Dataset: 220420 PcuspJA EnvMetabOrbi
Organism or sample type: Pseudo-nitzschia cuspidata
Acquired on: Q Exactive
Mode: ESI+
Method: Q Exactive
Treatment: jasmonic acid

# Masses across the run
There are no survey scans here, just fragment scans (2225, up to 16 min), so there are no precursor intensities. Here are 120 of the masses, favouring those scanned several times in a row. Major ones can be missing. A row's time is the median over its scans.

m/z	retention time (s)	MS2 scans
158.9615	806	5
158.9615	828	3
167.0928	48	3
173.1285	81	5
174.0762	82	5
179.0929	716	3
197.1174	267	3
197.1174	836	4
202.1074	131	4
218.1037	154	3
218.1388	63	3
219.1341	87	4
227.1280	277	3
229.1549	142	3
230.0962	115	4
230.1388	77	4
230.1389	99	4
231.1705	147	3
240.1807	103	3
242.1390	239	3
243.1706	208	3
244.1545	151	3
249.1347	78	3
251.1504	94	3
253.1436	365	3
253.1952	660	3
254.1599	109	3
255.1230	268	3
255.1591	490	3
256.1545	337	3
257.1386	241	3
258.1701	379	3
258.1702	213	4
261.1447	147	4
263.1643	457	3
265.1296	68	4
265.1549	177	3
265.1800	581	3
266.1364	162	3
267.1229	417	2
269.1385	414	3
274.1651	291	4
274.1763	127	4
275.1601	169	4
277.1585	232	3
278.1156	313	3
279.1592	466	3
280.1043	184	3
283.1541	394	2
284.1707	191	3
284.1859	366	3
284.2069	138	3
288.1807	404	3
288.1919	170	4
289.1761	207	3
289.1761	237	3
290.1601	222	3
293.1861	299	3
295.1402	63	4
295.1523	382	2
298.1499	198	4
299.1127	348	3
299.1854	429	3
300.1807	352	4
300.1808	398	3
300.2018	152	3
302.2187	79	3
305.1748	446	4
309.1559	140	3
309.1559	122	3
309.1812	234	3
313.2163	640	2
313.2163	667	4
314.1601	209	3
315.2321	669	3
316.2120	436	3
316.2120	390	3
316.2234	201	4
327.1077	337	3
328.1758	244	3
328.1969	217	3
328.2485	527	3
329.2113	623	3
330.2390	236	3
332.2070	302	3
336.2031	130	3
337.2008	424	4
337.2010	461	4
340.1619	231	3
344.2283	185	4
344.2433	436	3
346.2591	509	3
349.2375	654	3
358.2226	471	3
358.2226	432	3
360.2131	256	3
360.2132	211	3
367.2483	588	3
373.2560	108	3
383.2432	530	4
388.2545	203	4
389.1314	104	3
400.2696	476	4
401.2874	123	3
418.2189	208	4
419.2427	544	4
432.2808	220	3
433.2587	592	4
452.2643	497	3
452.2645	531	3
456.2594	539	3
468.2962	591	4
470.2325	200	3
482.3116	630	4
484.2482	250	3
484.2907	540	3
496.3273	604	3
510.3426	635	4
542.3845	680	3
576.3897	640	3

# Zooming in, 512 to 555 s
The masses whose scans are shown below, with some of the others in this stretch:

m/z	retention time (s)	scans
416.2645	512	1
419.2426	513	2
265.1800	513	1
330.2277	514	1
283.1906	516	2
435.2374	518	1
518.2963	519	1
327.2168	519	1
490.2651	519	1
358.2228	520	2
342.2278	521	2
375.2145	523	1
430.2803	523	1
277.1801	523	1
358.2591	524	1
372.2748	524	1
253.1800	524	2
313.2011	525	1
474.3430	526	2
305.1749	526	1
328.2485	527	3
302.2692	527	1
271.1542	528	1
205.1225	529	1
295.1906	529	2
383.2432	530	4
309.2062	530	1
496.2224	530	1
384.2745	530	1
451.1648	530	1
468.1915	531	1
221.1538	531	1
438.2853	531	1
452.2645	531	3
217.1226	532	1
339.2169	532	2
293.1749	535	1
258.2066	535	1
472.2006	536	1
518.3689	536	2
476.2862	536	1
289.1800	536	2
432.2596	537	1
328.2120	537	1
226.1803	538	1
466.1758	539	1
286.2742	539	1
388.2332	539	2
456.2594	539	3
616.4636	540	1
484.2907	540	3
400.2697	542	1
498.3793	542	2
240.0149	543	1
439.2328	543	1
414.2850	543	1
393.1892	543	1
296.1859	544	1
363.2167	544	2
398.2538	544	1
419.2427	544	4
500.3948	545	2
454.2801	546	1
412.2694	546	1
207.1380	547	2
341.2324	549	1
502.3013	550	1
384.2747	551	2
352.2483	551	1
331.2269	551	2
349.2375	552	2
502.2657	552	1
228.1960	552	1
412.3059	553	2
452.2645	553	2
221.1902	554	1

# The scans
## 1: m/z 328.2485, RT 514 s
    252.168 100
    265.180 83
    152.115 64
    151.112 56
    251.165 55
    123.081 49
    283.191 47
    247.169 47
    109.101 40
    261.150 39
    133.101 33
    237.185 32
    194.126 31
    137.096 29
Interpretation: Mass differences fit C2H7N to 283.191, C3H9NO2 to 237.185. C18H34NO4+; most likely C18H30O4 as [M+NH4]+. No structure assigned. This scan alone may not settle the call.

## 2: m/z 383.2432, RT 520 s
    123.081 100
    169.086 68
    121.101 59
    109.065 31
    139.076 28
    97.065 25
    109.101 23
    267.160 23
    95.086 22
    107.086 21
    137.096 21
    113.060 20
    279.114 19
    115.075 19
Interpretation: C21H35O6+; most likely C21H34O6 as [M+H]+. No structure assigned.

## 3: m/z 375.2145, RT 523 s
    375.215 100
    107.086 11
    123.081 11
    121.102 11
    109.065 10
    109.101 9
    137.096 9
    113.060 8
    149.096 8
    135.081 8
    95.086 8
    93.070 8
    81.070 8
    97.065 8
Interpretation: Tentative composition C20H32NaO5+.

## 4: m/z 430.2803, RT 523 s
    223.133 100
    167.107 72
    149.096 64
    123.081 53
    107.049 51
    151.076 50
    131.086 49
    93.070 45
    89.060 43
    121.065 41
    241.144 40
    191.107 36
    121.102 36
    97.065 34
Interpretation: Tentative composition C22H40NO7+.

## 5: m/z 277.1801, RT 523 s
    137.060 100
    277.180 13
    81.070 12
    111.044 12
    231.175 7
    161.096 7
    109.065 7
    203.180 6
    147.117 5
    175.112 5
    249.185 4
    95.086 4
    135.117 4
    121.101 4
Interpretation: Fragment formulas: 231.175 C16H23O+, 137.060 C8H9O2+, 111.044 C6H7O2+, 81.070 C6H9+. Ion formula C17H25O3+; adduct and structure open.

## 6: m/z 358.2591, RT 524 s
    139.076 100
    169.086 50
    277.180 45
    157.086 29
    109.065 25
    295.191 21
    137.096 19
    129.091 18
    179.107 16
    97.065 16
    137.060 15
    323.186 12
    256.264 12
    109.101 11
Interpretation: Peaks explained: 169.086 C9H13O3+, 139.076 C8H11O2+. C19H36NO5+; most likely C19H32O5 as [M+NH4]+. No structure assigned.

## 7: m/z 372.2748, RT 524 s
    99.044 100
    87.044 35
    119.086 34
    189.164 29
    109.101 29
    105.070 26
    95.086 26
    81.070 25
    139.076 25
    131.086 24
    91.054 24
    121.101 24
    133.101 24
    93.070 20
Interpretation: Ion formula C20H38NO5+; adduct and structure open.

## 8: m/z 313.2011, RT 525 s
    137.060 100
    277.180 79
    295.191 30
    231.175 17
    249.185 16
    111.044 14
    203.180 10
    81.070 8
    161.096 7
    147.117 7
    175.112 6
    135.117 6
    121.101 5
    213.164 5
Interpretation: Assigned ions: 295.191 C17H27O4+, 277.180 C17H25O3+, 231.175 C16H23O+, 137.060 C8H9O2+. Ion formula C17H29O5+; adduct and structure open.

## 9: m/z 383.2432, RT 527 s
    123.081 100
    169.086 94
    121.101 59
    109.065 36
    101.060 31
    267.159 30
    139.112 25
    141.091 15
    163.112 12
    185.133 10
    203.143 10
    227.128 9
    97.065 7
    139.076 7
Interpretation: Assigned product ions: 169.086 C9H13O3+, 109.065 C7H9O+. C21H35O6+; most likely C21H34O6 as [M+H]+. No structure assigned.

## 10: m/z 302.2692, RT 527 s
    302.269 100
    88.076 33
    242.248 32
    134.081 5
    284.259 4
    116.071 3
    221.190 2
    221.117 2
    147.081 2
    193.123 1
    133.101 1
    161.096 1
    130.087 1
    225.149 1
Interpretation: Ion formula C17H36NO3+; adduct and structure open. Likely class: Carboxylic acids and derivatives.

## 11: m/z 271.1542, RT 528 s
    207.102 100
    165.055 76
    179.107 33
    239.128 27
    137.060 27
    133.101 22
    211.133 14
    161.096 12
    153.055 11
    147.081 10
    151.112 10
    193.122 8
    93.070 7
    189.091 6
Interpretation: C14H23O5+; most likely C14H22O5 as [M+H]+. No structure assigned.

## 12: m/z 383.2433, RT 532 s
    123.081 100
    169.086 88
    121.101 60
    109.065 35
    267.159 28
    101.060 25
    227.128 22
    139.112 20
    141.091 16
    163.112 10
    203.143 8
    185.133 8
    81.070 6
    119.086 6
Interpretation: C21H35O6+; most likely C21H34O6 as [M+H]+. No structure assigned.

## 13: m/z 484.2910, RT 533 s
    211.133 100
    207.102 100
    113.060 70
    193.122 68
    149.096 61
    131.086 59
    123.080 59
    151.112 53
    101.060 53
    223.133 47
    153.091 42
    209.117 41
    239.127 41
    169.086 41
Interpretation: Tentative composition C25H42NO8+.

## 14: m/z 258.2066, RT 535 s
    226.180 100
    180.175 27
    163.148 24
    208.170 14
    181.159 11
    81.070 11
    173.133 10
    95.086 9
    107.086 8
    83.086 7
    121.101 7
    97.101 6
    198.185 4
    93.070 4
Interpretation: Ion formula C14H28NO3+; adduct and structure open. Likely class: Fatty Acyls.

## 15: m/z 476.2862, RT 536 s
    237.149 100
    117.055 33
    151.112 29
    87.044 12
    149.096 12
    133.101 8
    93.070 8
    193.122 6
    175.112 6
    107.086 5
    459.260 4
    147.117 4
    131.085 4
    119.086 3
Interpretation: C23H42NO9+; most likely C23H38O9 as [M+NH4]+. No structure assigned.

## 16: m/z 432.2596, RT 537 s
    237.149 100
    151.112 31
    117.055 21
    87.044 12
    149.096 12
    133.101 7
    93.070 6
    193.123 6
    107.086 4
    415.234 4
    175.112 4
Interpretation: Assigned product ions: 237.149 C14H21O3+, 151.112 C10H15O+, 117.055 C5H9O3+. C21H38NO8+; most likely C21H34O8 as [M+NH4]+. No structure assigned.

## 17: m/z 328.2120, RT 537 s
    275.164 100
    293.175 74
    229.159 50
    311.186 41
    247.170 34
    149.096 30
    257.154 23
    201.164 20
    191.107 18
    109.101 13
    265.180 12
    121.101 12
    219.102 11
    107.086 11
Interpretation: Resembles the [M+NH4]+ spectrum of Isolactarorufin (CC1(C)CC2C(C1)C(C)(O)C13CC1(COC3=O)C2O, m/z 284.1856); the precursor differs by +C2H4O. Ion C17H30NO5+, neutral C17H26O5. The formula is firmer than the structure.

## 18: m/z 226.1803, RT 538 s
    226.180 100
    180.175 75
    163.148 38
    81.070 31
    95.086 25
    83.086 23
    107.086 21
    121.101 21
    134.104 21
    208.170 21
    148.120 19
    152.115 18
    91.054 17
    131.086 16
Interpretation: Fragment formulas: 180.175 C12H22N+, 163.148 C12H19+, 95.086 C7H11+, 81.070 C6H9+. Ion formula C13H24NO2+; adduct and structure open.

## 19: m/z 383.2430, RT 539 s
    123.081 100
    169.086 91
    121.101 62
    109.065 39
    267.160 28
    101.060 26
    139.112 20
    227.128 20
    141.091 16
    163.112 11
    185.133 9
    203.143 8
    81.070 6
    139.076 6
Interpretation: Assigned ions: 267.160 C15H23O4+, 227.128 C12H19O4+, 169.086 C9H13O3+, 139.112 C9H15O+, 109.065 C7H9O+, 101.060 C5H9O2+. Ion formula C21H35O6+; adduct and structure open.

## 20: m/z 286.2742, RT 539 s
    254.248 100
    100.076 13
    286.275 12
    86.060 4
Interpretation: C17H36NO2+; most likely C17H35NO2 as [M+H]+. No structure assigned.

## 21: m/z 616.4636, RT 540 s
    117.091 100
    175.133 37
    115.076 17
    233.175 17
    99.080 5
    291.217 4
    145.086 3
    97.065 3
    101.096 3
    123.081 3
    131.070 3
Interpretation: Assigned ions: 175.133 C9H19O3+, 117.091 C6H13O2+. PPG (10), CC(O)COC(C)COC(C)COC(C)COC(C)COC(C)COC(C)COC(C)COC(C)COC(C)CO or a close isomer (C30H62O11, [M+NH4]+). Likely class: Organooxygen compounds.
Possible structures for C30H62O11 [M+NH4]+ (probability):
- PPG (10), CC(O)COC(C)COC(C)COC(C)COC(C)COC(C)COC(C)COC(C)COC(C)COC(C)CO: 47%
- CC(O)COC(C)COC(C)COC(C)COC(C)COCC(C)OCC(C)OCC(C)OCC(C)OCC(C)O: 10%
- something else: 43%

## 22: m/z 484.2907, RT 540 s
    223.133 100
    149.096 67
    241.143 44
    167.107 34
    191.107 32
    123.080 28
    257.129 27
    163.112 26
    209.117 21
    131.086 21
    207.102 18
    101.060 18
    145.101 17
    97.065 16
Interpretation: C25H42NO8+; most likely C25H38O8 as [M+NH4]+. No structure assigned.

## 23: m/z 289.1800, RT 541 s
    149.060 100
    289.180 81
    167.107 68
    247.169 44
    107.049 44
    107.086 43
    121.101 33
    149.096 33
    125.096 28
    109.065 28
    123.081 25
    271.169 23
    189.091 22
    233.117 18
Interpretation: Peaks explained: 247.169 C16H23O2+, 167.107 C10H15O2+, 149.060 C9H9O2+, 107.049 C7H7O+. Ion formula C18H25O3+; adduct and structure open.

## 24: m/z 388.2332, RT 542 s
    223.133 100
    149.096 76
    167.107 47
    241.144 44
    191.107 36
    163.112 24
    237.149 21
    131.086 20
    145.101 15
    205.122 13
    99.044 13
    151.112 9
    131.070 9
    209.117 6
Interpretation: C19H34NO7+; most likely C19H30O7 as [M+NH4]+. No structure assigned.

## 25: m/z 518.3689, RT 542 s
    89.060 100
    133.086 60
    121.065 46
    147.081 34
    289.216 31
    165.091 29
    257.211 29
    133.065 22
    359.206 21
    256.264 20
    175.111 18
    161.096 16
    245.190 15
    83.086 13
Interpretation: Ion formula C27H52NO8+; adduct and structure open.

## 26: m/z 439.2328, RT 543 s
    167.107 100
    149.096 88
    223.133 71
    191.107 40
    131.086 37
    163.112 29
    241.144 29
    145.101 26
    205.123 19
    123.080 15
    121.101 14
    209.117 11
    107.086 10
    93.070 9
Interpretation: Ion formula C23H35O8+; adduct and structure open.

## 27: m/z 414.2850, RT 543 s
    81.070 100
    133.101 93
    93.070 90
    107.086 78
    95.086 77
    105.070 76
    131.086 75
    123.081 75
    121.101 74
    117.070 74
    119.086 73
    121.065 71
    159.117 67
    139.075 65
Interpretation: C22H40NO6+; most likely C22H36O6 as [M+NH4]+. No structure assigned.

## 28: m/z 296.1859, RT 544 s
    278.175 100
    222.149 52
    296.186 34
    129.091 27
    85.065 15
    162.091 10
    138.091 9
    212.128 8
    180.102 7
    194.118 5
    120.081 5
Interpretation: Assigned ions: 278.175 C16H24NO3+, 222.149 C13H20NO2+, 129.091 C7H13O2+, 85.065 C5H9O+. C16H26NO4+; most likely C16H25NO4 as [M+H]+. No structure assigned.

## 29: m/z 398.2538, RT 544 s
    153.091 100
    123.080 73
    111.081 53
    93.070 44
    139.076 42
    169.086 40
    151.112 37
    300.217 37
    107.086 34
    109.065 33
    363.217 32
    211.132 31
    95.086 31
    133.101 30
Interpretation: Assigned ions: 169.086 C9H13O3+, 153.091 C9H13O2+, 151.112 C10H15O+, 139.076 C8H11O2+, 111.081 C7H11O+, 93.070 C7H9+. Ion formula C21H36NO6+; adduct and structure open.

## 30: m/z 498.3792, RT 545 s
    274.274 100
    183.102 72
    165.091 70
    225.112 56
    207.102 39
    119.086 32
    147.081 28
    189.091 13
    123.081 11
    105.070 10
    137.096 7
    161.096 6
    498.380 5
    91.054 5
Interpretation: Fragments: 274.274 C16H36NO2+, 183.102 C10H15O3+. Tentative composition C28H52NO6+.

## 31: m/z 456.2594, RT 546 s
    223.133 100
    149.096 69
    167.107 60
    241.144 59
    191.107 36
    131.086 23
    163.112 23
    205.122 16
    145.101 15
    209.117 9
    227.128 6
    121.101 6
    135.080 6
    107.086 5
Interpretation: C23H38NO8+; most likely C23H34O8 as [M+NH4]+. No structure assigned.

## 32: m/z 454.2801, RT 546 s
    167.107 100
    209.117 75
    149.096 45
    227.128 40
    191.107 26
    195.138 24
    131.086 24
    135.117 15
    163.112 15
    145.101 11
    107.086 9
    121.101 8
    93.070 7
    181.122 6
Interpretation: Assigned product ions: 227.128 C12H19O4+, 209.117 C12H17O3+, 167.107 C10H15O2+, 149.096 C10H13O+. C24H40NO7+; most likely C24H36O7 as [M+NH4]+. No structure assigned.

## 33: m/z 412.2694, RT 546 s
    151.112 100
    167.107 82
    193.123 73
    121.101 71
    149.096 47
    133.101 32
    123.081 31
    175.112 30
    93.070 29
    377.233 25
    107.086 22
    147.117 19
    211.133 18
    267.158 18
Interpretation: Fragment formulas: 193.123 C12H17O2+, 167.107 C10H15O2+, 151.112 C10H15O+, 149.096 C10H13O+. Ion formula C22H38NO6+; adduct and structure open.

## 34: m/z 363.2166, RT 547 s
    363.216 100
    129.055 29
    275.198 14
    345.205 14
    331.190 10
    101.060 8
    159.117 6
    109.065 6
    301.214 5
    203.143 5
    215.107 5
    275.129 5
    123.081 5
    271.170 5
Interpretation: Ion formula C21H31O5+; adduct and structure open.

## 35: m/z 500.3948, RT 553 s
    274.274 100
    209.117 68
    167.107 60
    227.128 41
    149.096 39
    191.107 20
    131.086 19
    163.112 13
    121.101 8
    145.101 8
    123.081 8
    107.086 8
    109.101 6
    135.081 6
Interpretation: Fragment formulas: 274.274 C16H36NO2+, 209.117 C12H17O3+, 167.107 C10H15O2+. Ion formula C28H54NO6+; adduct and structure open.

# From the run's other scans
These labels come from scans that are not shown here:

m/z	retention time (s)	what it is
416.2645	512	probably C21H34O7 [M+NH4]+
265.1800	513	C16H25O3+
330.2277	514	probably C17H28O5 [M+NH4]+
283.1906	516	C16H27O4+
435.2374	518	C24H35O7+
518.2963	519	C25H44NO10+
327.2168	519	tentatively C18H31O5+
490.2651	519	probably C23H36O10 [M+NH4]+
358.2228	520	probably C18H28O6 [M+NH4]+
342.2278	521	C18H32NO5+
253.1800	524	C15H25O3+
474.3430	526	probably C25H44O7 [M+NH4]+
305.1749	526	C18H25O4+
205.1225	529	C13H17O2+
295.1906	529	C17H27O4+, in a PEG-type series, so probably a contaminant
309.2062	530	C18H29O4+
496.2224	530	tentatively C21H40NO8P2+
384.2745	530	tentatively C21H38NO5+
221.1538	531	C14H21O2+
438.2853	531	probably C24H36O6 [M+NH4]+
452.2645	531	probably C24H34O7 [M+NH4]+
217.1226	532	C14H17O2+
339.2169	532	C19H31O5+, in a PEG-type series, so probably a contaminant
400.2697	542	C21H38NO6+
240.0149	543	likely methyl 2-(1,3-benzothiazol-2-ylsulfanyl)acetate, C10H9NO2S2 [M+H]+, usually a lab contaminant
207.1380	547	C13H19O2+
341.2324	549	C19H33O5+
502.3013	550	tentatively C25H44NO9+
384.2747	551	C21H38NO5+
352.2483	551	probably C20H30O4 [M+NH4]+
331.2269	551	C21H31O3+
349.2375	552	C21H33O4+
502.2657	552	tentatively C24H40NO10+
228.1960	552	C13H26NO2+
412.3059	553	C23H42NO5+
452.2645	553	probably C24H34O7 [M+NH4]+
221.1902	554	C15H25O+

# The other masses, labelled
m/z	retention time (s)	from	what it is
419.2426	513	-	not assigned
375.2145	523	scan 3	tentatively C20H32NaO5+
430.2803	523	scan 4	tentatively C22H40NO7+
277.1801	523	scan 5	C17H25O3+
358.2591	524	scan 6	probably C19H32O5 [M+NH4]+
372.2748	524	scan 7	C20H38NO5+
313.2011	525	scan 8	C17H29O5+
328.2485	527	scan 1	probably C18H30O4 [M+NH4]+
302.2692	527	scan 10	C17H36NO3+
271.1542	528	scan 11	probably C14H22O5 [M+H]+
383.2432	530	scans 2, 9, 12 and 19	probably C21H34O6 [M+H]+, in a PEG-type series, so probably a contaminant
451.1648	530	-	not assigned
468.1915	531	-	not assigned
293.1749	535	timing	probably [M+H-H2O]+ of the molecule that gives 328.2120 (C17H26O5)
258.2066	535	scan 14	C14H28NO3+
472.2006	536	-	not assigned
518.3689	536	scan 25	C27H52NO8+
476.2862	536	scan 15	probably C23H38O9 [M+NH4]+
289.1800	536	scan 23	C18H25O3+
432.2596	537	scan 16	probably C21H34O8 [M+NH4]+
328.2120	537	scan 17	probably C17H26O5 [M+NH4]+
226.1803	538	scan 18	C13H24NO2+
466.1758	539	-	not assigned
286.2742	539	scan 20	probably C17H35NO2 [M+H]+
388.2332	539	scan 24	probably C19H30O7 [M+NH4]+
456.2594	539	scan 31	probably C23H34O8 [M+NH4]+
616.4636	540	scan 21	PPG (10) or an isomer, C30H62O11 [M+NH4]+, usually a lab contaminant
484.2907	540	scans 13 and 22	probably C25H38O8 [M+NH4]+
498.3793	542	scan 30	tentatively C28H52NO6+
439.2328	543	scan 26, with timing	probably [M+H]+ of the molecule that gives 456.2594 (C23H34O8)
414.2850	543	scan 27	probably C22H36O6 [M+NH4]+
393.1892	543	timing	probably [M+Na]+ of the molecule that gives 388.2332 (C19H30O7)
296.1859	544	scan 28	probably C16H25NO4 [M+H]+
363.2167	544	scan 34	C21H31O5+
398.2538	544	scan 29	C21H36NO6+
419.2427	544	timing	probably [M+H-H2O]+ of the molecule that gives 454.2801 (C24H36O7)
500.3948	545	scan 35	C28H54NO6+
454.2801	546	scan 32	probably C24H36O7 [M+NH4]+
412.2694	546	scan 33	C22H38NO6+

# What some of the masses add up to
- At 537 s, 2 masses probably come from one molecule, C17H26O5: 328.2120 [M+NH4]+ and 293.1749 [M+H-H2O]+.
- At 539 s, 2 masses probably come from one molecule, C19H30O7: 388.2332 [M+NH4]+ and 393.1892 [M+Na]+.
- At 539 s, 2 masses probably come from one molecule, C23H34O8: 456.2594 [M+NH4]+ and 439.2328 [M+H]+.
- At 546 s, 2 masses probably come from one molecule, C24H36O7: 454.2801 [M+NH4]+ and 419.2427 [M+H-H2O]+.